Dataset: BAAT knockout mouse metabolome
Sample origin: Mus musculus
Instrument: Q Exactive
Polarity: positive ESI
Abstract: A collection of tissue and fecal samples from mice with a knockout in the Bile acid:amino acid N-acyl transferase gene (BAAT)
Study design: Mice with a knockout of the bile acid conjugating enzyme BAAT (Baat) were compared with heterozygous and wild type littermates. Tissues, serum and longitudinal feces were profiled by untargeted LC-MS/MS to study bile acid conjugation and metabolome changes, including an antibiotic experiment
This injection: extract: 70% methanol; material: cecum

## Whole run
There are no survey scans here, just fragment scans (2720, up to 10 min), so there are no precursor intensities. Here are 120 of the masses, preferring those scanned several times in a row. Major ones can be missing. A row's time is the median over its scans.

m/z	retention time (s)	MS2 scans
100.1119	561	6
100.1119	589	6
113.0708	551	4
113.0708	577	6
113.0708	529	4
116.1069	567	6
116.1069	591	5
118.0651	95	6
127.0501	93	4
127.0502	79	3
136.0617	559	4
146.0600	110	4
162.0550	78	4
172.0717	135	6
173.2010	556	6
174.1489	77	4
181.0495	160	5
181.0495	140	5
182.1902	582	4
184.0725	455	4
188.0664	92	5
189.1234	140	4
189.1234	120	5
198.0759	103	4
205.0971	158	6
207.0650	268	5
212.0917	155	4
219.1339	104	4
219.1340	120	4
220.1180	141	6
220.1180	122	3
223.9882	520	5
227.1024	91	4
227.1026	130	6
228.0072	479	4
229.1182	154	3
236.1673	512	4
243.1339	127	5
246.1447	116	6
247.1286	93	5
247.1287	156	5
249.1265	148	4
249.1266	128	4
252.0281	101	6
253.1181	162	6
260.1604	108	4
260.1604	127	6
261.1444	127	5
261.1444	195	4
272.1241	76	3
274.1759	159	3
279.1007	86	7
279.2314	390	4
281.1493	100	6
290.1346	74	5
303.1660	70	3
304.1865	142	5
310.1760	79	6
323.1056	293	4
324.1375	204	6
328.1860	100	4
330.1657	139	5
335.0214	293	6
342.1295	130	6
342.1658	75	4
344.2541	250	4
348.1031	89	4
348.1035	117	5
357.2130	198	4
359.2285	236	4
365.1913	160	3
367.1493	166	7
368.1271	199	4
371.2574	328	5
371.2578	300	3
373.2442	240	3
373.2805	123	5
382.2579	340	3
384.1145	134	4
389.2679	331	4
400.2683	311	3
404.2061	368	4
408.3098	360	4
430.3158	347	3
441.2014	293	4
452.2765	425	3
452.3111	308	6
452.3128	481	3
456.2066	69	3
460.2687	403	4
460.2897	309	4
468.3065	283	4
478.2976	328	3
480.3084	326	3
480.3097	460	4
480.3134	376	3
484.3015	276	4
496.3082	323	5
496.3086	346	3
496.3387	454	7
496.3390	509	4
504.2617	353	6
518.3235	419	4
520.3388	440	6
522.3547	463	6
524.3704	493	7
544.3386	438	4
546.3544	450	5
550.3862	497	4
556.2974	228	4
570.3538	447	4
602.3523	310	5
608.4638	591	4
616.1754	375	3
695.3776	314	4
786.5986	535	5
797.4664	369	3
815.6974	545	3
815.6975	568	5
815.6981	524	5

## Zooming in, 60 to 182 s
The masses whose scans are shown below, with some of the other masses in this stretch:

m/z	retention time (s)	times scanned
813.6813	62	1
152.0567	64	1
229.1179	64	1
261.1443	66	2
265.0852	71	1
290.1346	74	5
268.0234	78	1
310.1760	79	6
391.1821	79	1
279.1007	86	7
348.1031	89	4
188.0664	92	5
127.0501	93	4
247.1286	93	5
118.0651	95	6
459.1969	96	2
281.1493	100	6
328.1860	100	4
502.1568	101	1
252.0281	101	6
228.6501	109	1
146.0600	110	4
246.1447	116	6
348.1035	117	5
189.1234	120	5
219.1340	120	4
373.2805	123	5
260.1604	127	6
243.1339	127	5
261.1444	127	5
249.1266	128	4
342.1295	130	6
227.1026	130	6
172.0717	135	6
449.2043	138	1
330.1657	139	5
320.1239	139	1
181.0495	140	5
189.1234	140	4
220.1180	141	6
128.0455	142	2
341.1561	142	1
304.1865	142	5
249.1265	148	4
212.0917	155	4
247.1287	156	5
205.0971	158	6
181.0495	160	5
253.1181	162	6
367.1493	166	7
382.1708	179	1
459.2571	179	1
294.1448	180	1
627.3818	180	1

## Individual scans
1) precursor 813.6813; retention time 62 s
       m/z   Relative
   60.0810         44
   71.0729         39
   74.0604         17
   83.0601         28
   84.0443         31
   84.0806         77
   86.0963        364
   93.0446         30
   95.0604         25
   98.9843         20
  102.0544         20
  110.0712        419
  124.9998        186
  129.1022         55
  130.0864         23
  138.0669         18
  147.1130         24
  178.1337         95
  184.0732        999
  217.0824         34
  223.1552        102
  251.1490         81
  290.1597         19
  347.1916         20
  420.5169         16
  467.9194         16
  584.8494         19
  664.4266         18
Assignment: Peaks explained: 184.0732 C5H15NO4P+, 86.0963 C5H12N+. Fragments are those of a sphingomyelin. Mass fits SM 42:2;O2, C47H93N2O6P, as [M+H]+.

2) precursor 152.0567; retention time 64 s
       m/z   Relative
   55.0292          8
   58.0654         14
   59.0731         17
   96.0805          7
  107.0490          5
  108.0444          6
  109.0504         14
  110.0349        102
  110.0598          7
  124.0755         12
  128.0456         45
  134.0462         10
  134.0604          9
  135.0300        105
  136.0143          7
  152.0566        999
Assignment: guanine, C5H5N5O, [M+H]+, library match (level 2). SMILES Nc1nc(=O)c2[nH]cnc2[nH]1. Compound class: Imidazopyrimidines.

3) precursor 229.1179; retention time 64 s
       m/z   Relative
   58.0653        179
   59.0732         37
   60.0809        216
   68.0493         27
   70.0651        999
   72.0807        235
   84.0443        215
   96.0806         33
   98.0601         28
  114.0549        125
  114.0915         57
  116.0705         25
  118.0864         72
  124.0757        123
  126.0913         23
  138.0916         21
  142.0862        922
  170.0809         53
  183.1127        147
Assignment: Ion formula C10H17N2O4+; adduct and structure open. Likely class: Carboxylic acids and derivatives.

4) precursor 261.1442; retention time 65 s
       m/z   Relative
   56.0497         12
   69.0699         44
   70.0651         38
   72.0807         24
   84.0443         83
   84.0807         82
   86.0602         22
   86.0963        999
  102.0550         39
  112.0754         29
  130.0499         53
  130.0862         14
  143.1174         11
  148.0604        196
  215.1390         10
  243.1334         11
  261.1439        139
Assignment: Putatively Leu-Glu (C11H20N2O5, [M+H]+): CC(C)CC(N)C(=O)NC(CCC(=O)O)C(=O)O Isomers are not excluded. Belongs to Organic acids and derivatives / Carboxylic acids and derivatives.

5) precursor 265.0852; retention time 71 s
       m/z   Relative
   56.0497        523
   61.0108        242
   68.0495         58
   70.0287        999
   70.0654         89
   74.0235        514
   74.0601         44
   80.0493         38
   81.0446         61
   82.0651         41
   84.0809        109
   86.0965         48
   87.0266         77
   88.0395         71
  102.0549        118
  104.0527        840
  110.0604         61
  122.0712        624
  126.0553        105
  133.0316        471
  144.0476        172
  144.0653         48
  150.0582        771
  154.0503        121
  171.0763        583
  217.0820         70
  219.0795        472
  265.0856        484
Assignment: Losses from the precursor: CH2O2 to 219.0795. Peaks explained: 150.0582 C5H12NO2S+, 104.0527 C4H10NS+, 70.0287 C3H4NO+. Likely CSCCC(NC(=O)CC(N)C(=O)O)C(=O)O (C9H16N2O5S, [M+H]+).
Possible structures for C9H16N2O5S [M+H]+ (probability):
- 78% CSCCC(NC(=O)CC(N)C(=O)O)C(=O)O
- 22% none of these

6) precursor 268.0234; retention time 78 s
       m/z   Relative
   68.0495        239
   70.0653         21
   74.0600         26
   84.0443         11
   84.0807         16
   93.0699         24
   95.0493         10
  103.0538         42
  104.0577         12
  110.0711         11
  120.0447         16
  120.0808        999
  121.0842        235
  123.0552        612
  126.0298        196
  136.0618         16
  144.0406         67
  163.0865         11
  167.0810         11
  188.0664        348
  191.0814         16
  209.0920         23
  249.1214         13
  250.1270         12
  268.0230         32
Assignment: Losses from the precursor: SO3 to 188.0664. Likely formula C6H9N3O7S ([M+H]+, ion C6H10N3O7S+). Likely class: Azoles.
Possible structures for C6H9N3O7S [M+H]+ (probability):
- 43% O=[N+]([O-])c1cnc(CO)n1CCOS(=O)(=O)O
- 9% O=[N+]([O-])c1cnc(COS(=O)(=O)O)n1CCO (in silico)
- 48% none of these

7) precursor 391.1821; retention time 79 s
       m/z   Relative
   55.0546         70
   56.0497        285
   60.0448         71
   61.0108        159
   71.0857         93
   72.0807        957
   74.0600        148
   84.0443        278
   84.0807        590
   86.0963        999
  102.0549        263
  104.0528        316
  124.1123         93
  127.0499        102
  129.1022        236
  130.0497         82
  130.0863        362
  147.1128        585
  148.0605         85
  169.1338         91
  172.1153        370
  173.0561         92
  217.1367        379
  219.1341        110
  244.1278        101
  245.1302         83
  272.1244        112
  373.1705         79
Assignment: Likely formula C15H26N4O8 ([M+H]+, ion C15H27N4O8+). A better scan would help confirm this.

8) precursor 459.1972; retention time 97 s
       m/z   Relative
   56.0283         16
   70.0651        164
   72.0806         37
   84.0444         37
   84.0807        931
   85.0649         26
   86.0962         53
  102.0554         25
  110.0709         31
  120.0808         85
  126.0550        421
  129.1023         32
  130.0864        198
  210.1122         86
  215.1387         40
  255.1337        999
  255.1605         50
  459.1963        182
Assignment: Small ions: 130.0864 C6H12NO2+, 126.0550 C6H8NO2+, 120.0808 C8H10N+, 84.0807 C5H10N+, 70.0651 C4H8N+. Possible markers: 84.0807 (lysine or pipecolate immonium), 70.0651 (proline immonium). Ranked ion formulas (unconfirmed): C20H31N2O10+, score 0.30. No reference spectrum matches.

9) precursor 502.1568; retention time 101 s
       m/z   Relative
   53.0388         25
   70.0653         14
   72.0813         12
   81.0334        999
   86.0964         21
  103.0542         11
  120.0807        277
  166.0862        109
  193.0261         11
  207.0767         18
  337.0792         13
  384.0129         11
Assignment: Small ions: 120.0807 C8H10N+, 81.0334 C5H5O+. Possible markers: 120.0807 (phenylalanine immonium). No formula scored well. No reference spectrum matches.

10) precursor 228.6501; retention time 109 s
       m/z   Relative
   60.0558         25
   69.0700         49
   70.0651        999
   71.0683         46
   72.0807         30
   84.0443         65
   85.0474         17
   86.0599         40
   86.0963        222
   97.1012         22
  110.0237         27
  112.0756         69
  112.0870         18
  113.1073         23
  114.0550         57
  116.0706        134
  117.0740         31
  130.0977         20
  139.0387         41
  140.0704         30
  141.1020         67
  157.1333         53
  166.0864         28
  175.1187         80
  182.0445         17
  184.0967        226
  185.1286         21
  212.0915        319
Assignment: No formula scored well. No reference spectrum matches.

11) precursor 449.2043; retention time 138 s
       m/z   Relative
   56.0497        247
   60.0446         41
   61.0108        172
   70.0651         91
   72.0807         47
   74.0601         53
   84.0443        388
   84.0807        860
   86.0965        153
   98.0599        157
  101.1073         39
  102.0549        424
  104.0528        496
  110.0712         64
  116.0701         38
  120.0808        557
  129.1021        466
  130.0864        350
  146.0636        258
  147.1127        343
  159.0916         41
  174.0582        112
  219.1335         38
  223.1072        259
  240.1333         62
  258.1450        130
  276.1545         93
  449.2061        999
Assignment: Likely formula C18H32N4O7S ([M+H]+, ion C18H33N4O7S+).
Possible structures for C18H32N4O7S [M+H]+ (probability):
- 21% CSCCC(NC(C)=O)C(=O)NC(CCC(=O)O)C(=O)NC(CCCCN)C(=O)O (in silico)
- 79% none of these

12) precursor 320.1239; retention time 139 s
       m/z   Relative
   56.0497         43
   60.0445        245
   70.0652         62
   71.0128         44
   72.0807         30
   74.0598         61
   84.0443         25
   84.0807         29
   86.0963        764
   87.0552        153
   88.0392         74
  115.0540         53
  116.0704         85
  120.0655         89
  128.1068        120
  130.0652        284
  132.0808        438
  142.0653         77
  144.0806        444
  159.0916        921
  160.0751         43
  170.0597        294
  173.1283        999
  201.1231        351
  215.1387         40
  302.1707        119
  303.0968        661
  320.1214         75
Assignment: Losses from the precursor: NH3 to 303.0968. Ion formula C15H18N3O5+; adduct and structure open. Likely class: Carboxylic acids and derivatives.

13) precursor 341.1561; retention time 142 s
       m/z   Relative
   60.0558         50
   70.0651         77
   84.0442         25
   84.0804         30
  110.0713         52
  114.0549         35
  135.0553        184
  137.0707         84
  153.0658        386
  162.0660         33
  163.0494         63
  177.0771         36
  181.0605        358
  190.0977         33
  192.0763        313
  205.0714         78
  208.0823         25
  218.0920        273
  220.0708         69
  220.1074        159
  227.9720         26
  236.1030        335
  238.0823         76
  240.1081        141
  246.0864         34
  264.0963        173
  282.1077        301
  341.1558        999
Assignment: Small ions: 137.0707 C7H9N2O+, 114.0549 C5H8NO2+, 110.0713 C5H8N3+, 84.0804 C5H10N+, 70.0651 C4H8N+. Possible markers: 70.0651 (proline immonium). Ranked ion formulas (unconfirmed): C13H21N6O5+, score 0.27. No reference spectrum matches.

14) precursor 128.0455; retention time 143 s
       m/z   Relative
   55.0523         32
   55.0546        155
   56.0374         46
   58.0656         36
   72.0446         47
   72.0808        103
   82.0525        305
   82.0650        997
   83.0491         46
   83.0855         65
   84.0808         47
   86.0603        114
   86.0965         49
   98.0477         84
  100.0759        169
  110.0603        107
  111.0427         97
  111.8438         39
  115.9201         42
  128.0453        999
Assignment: Tentative composition C4H6N3O2+. May be an in-source fragment.

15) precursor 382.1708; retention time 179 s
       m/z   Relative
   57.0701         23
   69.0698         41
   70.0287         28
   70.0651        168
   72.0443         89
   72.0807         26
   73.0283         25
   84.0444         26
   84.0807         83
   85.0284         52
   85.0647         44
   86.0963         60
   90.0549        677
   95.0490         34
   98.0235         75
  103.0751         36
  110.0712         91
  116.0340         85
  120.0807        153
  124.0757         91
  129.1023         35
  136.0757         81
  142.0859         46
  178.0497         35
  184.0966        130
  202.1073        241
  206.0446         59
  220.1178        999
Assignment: Losses from the precursor: C6H10O5 to 220.1178, C6H12O6 to 202.1073. Fragment formulas: 220.1178 C9H18NO5+, 90.0549 C3H8NO2+. Tentatively CC(C)(COC1OC(CO)C(O)C(O)C1O)C(O)C(=O)NCCC(=O)O or a related isomer (C15H27NO10, [M+H]+). Likely class: Fatty Acyls.
Possible structures for C15H27NO10 [M+H]+ (probability):
- 10% CC(C)(COC1OC(CO)C(O)C(O)C1O)C(O)C(=O)NCCC(=O)O
- 90% none of these

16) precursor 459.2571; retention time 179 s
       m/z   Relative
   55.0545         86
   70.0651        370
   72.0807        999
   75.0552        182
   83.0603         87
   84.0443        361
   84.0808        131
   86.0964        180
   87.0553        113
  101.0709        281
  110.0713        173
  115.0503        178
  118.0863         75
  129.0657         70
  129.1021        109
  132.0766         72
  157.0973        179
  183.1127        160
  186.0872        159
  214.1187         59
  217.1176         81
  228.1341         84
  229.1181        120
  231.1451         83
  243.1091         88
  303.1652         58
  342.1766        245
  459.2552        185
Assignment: Likely formula C19H34N6O7 ([M+H]+, ion C19H35N6O7+).
Possible structures for C19H34N6O7 [M+H]+ (probability):
- 20% CC(C)C(N)C(=O)NCC(=O)NCC(=O)NC(CCC(N)=O)C(=O)NC(C(=O)O)C(C)C (in silico)
- 80% none of these

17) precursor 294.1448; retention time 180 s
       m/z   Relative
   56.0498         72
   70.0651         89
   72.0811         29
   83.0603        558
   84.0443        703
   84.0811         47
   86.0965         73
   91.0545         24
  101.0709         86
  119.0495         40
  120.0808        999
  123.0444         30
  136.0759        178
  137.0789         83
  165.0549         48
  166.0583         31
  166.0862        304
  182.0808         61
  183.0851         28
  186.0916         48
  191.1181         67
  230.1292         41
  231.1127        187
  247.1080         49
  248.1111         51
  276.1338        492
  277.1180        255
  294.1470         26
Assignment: Losses from the precursor: NH3 to 277.1180, H2O to 276.1338. Fragment formulas: 120.0808 C8H10N+, 84.0443 C4H6NO+, 83.0603 C4H7N2+. Tentatively Gln-Phe, NC(=O)CCC(N)C(=O)NC(Cc1ccccc1)C(=O)O or a related isomer (C14H19N3O4, [M+H]+). Likely class: Carboxylic acids and derivatives.

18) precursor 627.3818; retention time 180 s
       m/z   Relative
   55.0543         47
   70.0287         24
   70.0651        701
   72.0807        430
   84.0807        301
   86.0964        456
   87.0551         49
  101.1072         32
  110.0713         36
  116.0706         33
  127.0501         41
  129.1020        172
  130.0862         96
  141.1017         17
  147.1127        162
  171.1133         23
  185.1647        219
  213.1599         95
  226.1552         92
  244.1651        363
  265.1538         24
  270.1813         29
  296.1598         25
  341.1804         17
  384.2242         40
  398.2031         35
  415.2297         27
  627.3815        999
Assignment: Fragment formulas: 244.1651 C11H22N3O3+, 185.1647 C10H21N2O+, 86.0964 C5H12N+, 84.0807 C5H10N+, 72.0807 C4H10N+, 70.0651 C4H8N+. Likely formula C28H50N8O8 ([M+H]+, ion C28H51N8O8+).

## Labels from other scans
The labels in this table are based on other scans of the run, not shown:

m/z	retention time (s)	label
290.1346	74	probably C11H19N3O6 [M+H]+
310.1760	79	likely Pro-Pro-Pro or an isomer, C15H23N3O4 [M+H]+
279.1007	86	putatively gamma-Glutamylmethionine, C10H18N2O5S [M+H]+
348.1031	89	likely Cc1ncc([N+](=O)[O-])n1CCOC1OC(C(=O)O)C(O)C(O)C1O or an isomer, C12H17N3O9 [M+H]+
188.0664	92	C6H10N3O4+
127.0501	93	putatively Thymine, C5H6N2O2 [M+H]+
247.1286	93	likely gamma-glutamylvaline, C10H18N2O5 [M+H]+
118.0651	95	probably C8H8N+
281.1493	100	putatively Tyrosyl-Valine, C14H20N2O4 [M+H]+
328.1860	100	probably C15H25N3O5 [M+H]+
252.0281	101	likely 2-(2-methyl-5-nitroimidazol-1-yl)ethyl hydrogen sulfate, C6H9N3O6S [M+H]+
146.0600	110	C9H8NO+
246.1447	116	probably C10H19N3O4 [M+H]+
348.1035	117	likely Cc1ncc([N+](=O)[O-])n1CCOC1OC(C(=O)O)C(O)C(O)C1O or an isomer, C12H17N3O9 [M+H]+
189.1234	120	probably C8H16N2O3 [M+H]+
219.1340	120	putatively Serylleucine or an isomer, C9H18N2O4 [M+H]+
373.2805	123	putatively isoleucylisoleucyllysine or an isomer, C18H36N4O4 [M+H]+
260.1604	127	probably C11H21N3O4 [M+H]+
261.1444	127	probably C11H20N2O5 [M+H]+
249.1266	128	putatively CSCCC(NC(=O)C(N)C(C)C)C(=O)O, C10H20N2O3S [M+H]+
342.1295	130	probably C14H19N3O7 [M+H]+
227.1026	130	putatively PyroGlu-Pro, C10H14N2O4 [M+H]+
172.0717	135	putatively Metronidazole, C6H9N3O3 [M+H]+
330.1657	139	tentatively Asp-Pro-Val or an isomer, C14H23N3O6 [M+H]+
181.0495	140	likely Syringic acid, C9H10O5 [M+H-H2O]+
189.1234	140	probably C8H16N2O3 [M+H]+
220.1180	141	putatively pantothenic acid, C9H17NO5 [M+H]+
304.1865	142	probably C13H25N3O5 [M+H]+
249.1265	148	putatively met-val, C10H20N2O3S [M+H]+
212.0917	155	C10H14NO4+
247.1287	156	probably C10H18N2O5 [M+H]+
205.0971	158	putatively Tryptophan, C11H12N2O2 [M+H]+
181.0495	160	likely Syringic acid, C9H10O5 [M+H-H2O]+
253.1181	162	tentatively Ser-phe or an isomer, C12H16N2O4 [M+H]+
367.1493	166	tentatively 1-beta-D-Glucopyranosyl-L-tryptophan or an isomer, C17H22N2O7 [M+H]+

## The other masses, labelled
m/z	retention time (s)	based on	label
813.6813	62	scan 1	SM 42:2;O2, C47H93N2O6P [M+H]+
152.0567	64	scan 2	putatively guanine, C5H5N5O [M+H]+
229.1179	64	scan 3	C10H17N2O4+
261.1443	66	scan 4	putatively Leu-Glu or an isomer, C11H20N2O5 [M+H]+
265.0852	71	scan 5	likely CSCCC(NC(=O)CC(N)C(=O)O)C(=O)O, C9H16N2O5S [M+H]+
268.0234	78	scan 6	probably C6H9N3O7S [M+H]+
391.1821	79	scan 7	probably C15H26N4O8 [M+H]+
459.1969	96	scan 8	unknown
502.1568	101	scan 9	unknown
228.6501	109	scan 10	unknown
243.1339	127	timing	probably [M+H-NH3]+ of the molecule that gives 260.1604 (C11H21N3O4)
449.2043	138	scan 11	probably C18H32N4O7S [M+H]+
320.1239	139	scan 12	C15H18N3O5+
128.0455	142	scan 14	tentatively C4H6N3O2+
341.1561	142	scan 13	unknown
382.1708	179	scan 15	tentatively CC(C)(COC1OC(CO)C(O)C(O)C1O)C(O)C(=O)NCCC(=O)O or an isomer, C15H27NO10 [M+H]+
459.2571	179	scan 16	probably C19H34N6O7 [M+H]+
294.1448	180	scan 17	tentatively Gln-Phe or an isomer, C14H19N3O4 [M+H]+
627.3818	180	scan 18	probably C28H50N8O8 [M+H]+

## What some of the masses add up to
- At 127 s, 2 masses probably come from one molecule, C11H21N3O4: 260.1604 [M+H]+ and 243.1339 [M+H-NH3]+.